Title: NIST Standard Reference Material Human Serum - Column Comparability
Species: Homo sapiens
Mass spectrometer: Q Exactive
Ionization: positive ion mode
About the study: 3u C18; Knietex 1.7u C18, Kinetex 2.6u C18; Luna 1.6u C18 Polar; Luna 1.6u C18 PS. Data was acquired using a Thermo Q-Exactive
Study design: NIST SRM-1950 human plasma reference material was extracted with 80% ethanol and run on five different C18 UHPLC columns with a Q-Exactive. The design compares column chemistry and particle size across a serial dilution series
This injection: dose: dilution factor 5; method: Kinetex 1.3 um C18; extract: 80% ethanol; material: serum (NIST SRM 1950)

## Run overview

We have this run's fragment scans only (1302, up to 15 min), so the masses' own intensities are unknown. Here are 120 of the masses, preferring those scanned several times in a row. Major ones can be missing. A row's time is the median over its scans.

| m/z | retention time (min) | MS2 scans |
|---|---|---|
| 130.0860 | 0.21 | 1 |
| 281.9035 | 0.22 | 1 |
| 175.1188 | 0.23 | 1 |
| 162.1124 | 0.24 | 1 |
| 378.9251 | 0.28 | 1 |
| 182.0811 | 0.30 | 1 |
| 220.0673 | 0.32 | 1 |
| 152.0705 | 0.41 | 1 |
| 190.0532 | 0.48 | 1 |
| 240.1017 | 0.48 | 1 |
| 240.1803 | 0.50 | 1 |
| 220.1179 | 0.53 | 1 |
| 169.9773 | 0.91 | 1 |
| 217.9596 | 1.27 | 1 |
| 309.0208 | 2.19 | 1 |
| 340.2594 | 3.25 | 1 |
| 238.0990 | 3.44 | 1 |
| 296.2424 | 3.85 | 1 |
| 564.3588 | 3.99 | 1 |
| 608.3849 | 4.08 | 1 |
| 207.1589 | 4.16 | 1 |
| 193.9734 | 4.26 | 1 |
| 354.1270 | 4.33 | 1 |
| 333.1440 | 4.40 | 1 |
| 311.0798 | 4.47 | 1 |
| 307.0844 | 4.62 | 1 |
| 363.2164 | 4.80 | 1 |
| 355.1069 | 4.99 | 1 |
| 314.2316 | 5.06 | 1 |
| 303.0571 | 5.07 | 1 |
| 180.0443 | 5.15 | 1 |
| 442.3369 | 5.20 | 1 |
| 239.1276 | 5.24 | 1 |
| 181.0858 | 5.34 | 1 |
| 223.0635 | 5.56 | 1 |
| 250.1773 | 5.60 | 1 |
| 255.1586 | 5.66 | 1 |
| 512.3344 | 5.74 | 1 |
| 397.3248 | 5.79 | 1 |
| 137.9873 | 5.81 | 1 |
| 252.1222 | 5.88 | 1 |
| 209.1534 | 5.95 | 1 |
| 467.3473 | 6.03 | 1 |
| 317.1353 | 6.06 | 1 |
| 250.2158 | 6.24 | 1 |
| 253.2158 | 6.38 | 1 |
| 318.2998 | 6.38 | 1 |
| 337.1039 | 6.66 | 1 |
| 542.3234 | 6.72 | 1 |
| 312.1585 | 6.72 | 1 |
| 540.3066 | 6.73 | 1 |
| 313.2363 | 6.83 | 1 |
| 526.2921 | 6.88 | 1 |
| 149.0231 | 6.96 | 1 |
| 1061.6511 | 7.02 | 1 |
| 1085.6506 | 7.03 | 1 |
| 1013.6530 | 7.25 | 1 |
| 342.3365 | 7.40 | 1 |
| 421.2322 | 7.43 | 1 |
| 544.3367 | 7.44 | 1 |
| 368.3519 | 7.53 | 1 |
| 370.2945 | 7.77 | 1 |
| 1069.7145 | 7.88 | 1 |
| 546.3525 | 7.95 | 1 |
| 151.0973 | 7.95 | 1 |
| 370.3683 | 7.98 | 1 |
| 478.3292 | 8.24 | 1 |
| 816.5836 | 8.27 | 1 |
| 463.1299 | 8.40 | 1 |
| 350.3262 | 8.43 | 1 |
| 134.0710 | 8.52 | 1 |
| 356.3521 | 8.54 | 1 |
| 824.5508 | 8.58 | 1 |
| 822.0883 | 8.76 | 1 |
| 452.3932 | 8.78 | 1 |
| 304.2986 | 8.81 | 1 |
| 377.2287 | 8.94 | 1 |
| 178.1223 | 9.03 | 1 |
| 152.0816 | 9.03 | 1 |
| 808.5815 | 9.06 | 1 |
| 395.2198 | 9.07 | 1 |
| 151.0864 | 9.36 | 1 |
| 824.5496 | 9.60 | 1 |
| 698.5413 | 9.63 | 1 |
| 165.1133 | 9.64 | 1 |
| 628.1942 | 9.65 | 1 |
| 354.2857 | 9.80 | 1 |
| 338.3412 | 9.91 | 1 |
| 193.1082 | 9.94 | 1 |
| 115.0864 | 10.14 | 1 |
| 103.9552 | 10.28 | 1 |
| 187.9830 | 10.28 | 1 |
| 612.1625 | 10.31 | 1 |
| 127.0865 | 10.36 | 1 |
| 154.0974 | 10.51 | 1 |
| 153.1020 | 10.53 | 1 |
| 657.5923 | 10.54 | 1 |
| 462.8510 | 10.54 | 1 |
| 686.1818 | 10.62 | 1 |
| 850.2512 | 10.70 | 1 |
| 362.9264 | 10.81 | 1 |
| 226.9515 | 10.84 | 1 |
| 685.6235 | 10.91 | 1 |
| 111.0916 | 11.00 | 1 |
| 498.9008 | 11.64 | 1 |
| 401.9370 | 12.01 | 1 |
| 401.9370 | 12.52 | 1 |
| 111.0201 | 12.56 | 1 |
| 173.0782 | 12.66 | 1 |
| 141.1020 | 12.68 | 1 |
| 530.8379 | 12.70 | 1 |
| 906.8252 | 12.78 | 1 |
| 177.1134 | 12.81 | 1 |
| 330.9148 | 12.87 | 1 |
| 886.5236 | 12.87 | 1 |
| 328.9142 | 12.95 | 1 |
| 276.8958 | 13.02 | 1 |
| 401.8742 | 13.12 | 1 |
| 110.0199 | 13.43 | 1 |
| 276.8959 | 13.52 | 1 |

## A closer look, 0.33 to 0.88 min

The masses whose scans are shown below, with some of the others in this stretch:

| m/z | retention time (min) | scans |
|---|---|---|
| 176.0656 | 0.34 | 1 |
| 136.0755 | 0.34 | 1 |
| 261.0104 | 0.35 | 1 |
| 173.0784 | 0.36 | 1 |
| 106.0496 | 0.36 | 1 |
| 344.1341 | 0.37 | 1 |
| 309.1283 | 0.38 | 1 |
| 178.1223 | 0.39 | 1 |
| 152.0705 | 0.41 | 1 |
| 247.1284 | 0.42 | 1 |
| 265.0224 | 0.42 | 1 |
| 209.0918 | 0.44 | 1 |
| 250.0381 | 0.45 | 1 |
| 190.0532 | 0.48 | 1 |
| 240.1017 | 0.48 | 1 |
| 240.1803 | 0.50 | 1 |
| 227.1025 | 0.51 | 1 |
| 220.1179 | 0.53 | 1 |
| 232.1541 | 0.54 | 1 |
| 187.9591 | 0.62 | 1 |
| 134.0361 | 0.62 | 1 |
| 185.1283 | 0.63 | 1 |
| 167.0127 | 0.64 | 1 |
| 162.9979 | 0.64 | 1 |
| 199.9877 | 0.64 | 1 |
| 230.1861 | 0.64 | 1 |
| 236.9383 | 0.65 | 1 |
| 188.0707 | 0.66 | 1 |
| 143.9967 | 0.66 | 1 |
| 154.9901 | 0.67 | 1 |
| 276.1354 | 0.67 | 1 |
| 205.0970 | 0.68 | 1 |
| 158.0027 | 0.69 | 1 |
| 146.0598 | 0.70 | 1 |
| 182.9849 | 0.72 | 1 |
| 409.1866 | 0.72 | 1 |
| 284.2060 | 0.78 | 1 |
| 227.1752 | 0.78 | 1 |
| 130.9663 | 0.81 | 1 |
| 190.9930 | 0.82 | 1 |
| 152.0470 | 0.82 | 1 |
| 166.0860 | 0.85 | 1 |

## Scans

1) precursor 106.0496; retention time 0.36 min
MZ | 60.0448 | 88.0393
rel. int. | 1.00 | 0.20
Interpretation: [M+H]+ of C3H7NO3, probably SERINE, NC(CO)C(=O)O. Estimated probability 0.84. Class: Carboxylic acids and derivatives.
Chance of each structure for C3H7NO3 [M+H]+:
  0.84 SERINE, NC(CO)C(=O)O
  0.16 other
Annotated peaks:
  60.0448 = C2H6NO+ (loss of CH2O2)
  88.0393 = C3H6NO2+ (loss of H2O)

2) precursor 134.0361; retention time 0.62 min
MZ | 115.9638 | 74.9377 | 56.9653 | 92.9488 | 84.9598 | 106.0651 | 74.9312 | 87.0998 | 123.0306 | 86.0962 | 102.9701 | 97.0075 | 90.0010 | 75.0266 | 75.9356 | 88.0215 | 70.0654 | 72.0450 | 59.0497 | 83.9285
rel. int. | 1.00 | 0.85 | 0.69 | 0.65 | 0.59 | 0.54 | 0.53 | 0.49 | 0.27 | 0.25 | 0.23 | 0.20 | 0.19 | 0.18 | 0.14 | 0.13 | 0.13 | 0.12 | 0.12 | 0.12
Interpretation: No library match. No formula scored well.

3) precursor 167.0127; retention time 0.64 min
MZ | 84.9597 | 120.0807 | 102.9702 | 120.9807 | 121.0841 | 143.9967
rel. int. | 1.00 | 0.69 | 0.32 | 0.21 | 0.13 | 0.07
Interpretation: Probably not a sample metabolite as such: calcium adduct ion, CaC5H7N2O2+. Estimated probability 0.86.

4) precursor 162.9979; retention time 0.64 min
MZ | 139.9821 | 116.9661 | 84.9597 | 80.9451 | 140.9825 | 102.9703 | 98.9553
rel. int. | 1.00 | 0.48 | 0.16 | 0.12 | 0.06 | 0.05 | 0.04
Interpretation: Likely inorganic or metal-containing ion. Estimated probability 0.80.

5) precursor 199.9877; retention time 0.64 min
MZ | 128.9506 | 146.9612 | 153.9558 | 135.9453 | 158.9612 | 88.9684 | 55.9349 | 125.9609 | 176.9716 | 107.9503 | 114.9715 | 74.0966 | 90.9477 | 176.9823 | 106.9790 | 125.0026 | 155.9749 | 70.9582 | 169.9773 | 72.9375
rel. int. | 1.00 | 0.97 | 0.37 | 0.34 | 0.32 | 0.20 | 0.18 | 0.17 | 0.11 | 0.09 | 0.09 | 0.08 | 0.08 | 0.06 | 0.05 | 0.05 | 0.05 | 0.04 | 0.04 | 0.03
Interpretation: Likely inorganic or metal-containing ion. Estimated probability 0.80.

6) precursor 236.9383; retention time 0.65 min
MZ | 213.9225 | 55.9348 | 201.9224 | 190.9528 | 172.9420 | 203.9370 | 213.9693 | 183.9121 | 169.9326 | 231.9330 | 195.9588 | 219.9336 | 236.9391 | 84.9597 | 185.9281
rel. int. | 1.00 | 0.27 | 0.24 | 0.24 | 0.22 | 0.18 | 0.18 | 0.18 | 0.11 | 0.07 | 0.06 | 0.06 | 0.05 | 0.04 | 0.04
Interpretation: Likely inorganic or metal-containing ion. Estimated probability 0.80.

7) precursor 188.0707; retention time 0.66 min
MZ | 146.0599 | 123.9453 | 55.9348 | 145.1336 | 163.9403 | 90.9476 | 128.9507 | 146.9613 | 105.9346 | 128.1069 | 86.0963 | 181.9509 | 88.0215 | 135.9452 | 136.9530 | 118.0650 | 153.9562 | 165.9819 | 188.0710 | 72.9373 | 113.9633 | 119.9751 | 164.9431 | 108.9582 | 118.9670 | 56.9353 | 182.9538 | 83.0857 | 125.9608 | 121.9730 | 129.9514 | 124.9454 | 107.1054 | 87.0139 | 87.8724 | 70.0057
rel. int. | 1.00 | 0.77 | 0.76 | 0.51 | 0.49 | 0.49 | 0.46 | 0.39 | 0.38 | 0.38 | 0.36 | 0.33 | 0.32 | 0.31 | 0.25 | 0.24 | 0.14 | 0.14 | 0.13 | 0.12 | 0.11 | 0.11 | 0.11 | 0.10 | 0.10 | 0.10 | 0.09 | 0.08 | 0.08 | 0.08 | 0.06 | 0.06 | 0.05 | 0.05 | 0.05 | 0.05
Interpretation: Tentative composition C11H10NO2+. Much of the strong signal is not assigned to this ion.

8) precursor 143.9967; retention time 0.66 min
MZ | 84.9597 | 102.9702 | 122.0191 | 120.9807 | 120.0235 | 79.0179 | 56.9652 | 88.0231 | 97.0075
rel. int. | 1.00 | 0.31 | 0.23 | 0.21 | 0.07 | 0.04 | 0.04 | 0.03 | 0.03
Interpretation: Likely inorganic or metal-containing ion. Estimated probability 0.80.

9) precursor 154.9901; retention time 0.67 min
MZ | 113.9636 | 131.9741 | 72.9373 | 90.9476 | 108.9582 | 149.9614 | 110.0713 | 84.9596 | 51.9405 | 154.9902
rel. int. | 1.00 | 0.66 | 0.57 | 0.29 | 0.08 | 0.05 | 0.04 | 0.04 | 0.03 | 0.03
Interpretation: Likely inorganic or metal-containing ion. Estimated probability 0.80.

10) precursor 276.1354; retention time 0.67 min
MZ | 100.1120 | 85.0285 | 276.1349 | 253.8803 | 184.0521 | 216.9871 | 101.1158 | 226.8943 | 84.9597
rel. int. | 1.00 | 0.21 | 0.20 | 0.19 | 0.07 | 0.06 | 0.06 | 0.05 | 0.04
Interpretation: Tentative composition C14H18N3O3+. Possibly formed in the source. Estimated probability 0.65.
Annotated peaks:
  85.0285 = C4H5O2+
  100.1120 = C6H14N+
  276.1349 = C14H18N3O3+ (precursor)

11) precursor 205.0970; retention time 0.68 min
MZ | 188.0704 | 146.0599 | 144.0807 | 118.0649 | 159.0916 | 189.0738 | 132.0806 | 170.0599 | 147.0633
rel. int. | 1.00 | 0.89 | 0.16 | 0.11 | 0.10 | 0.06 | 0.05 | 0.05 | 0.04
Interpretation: [M+H]+ of Tryptophan (C11H12N2O2); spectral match. NC(Cc1c[nH]c2ccccc12)C(=O)O Ambiguous: O=C(O)CNCc1c[nH]c2ccccc12 fits too. Compound class: Organoheterocyclic compounds > Indoles and derivatives.
Annotated peaks:
  118.0649 = C8H8N+ (loss of C3H5NO2)
  132.0806 = C9H10N+ (loss of C2H3NO2)
  144.0807 = C10H10N+ (loss of CH3NO2)
  146.0599 = C9H8NO+ (loss of C2H5NO)
  159.0916 = C10H11N2+ (loss of CH2O2)
  170.0599 = C11H8NO+ (loss of H2O + NH3)
  188.0704 = C11H10NO2+ (loss of NH3)

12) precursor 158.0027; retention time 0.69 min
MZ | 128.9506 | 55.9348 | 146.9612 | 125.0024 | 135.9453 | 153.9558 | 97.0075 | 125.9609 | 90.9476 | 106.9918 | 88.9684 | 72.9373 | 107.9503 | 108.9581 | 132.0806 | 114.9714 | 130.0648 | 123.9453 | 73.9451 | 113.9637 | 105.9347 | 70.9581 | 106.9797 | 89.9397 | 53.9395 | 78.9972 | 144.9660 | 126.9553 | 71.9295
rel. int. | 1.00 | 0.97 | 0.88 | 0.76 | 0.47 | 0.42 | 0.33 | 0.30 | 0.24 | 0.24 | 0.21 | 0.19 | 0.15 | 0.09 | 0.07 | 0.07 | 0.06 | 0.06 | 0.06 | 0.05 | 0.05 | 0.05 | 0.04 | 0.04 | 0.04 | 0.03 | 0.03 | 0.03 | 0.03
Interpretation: Likely inorganic or metal-containing ion. Estimated probability 0.80.

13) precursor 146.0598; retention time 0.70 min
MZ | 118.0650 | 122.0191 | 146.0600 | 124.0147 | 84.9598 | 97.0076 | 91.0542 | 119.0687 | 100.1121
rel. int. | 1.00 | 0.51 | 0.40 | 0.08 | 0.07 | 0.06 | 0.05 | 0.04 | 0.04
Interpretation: Composition C9H8NO+; not identified further. This scan alone may not settle the call. Estimated probability 0.98.
Annotated peaks:
  91.0542 = C7H7+ (loss of C2HNO)
  118.0650 = C8H8N+ (loss of CO)
  146.0600 = C9H8NO+ (precursor)

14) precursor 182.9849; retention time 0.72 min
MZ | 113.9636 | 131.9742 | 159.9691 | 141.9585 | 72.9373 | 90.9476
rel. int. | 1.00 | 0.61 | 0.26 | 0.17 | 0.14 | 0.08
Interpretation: Likely inorganic or metal-containing ion. Estimated probability 0.80.

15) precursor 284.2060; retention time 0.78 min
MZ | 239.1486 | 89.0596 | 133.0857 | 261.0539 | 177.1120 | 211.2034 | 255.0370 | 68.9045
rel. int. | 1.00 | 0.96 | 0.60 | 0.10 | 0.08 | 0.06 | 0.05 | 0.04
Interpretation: [M+NH4]+ of C12H26O6; best candidate, uncertain: 3,6,9,12,15-Pentaoxaheptadecan-1-ol, CCOCCOCCOCCOCCOCCO. Estimated probability 0.54. Class: Organooxygen compounds.
Chance of each structure for C12H26O6 [M+NH4]+:
  0.54 3,6,9,12,15-Pentaoxaheptadecan-1-ol, CCOCCOCCOCCOCCOCCO
  0.46 other
Annotated peaks:
  89.0596 = C4H9O2+
  133.0857 = C6H13O3+
  239.1486 = C10H23O6+ (loss of C2H7N)

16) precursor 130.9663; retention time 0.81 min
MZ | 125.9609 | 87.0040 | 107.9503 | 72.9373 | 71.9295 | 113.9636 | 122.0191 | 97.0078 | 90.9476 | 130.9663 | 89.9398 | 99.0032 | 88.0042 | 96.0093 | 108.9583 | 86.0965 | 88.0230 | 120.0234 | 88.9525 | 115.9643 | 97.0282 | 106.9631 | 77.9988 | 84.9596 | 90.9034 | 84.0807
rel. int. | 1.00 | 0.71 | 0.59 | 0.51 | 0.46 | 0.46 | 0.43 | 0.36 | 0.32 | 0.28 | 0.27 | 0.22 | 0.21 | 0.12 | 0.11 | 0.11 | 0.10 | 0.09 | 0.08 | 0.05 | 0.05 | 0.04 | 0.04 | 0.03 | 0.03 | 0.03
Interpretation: Probably not a sample metabolite as such: iron adduct ion, FeC2H5NO2+. Estimated probability 0.97.

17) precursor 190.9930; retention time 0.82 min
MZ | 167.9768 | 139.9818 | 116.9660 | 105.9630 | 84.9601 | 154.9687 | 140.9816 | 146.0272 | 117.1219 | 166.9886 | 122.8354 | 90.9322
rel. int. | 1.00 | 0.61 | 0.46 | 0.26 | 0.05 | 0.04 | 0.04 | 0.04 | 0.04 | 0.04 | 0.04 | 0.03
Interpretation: Likely inorganic or metal-containing ion. Estimated probability 0.80.

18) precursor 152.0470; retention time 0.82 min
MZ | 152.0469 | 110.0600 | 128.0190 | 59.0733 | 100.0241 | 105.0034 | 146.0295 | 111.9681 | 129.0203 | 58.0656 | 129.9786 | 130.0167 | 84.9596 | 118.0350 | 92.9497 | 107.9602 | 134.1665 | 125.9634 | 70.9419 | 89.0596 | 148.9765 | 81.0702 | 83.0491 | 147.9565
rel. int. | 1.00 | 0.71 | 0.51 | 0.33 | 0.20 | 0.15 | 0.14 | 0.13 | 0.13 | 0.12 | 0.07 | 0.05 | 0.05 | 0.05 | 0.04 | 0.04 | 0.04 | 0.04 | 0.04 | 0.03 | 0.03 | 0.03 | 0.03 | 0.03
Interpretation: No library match. No formula scored well.

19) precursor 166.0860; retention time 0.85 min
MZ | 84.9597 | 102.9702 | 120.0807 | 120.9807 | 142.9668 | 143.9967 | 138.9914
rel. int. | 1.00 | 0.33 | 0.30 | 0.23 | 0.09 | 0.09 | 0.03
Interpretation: Composition C9H12NO2+; not identified further. Much of the strong signal is not assigned to this ion.

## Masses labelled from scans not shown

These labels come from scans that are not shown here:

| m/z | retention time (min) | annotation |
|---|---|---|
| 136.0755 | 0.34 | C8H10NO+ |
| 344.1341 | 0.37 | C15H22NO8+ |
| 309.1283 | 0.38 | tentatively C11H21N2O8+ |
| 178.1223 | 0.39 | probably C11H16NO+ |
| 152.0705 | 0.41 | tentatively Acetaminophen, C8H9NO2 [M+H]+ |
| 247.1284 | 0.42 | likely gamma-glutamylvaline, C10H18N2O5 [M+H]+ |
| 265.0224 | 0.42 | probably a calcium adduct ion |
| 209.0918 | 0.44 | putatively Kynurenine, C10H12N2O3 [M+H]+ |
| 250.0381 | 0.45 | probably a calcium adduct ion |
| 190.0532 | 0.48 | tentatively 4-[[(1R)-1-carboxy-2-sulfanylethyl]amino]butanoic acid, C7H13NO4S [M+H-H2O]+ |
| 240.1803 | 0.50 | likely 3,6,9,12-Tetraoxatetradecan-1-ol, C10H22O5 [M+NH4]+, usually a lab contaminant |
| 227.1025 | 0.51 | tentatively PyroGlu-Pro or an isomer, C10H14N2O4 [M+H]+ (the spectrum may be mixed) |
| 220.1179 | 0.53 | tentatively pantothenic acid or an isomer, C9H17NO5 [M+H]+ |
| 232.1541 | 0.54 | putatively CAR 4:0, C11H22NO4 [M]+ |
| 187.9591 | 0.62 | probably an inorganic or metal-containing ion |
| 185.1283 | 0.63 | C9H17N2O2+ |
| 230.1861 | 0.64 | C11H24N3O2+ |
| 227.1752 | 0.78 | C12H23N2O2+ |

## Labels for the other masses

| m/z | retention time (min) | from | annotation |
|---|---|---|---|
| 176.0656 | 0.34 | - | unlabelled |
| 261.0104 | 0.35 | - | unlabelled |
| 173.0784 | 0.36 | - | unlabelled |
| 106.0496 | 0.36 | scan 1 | likely SERINE, C3H7NO3 [M+H]+ |
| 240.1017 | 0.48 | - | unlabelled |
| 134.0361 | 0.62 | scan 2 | unlabelled |
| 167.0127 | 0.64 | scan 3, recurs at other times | probably a calcium adduct ion (perhaps background, or a peak's tail) |
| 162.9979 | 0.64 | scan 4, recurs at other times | probably an inorganic or metal-containing ion (perhaps background, or a peak's tail) |
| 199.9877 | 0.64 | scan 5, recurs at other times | probably an inorganic or metal-containing ion (perhaps background, or a peak's tail) |
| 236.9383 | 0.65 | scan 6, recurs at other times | probably an inorganic or metal-containing ion (perhaps background, or a peak's tail) |
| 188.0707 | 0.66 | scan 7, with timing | probably [M+H-NH3]+ of the molecule that gives 205.0970 (putatively Tryptophan or an isomer) |
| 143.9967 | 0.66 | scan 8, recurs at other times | probably an inorganic or metal-containing ion (perhaps background, or a peak's tail) |
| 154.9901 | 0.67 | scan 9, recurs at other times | probably an inorganic or metal-containing ion (perhaps background, or a peak's tail) |
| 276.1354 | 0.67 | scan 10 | tentatively C14H18N3O3+ |
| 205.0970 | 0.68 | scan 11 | putatively Tryptophan or an isomer, C11H12N2O2 [M+H]+ |
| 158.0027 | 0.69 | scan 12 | probably an inorganic or metal-containing ion |
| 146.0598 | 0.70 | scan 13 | probably C9H8NO+ |
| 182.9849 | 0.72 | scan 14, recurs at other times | probably an inorganic or metal-containing ion (perhaps background, or a peak's tail) |
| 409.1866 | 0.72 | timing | probably [2M+H]+ of the molecule that gives 205.0970 (putatively Tryptophan or an isomer) |
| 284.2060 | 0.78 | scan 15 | tentatively 3,6,9,12,15-Pentaoxaheptadecan-1-ol, C12H26O6 [M+NH4]+, usually a lab contaminant |
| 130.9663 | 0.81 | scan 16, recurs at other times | probably an iron adduct ion (perhaps background, or a peak's tail) |
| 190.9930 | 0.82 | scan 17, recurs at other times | probably an inorganic or metal-containing ion (perhaps background, or a peak's tail) |
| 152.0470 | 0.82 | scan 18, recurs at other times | unlabelled (perhaps background, or a peak's tail) |
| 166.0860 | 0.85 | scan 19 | probably C9H12NO2+ (the spectrum may be mixed) |

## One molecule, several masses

- At 0.68 min, 3 masses probably come from one molecule, putatively Tryptophan or an isomer (C11H12N2O2): 205.0970 [M+H]+, 409.1866 [2M+H]+ and 188.0707 [M+H-NH3]+.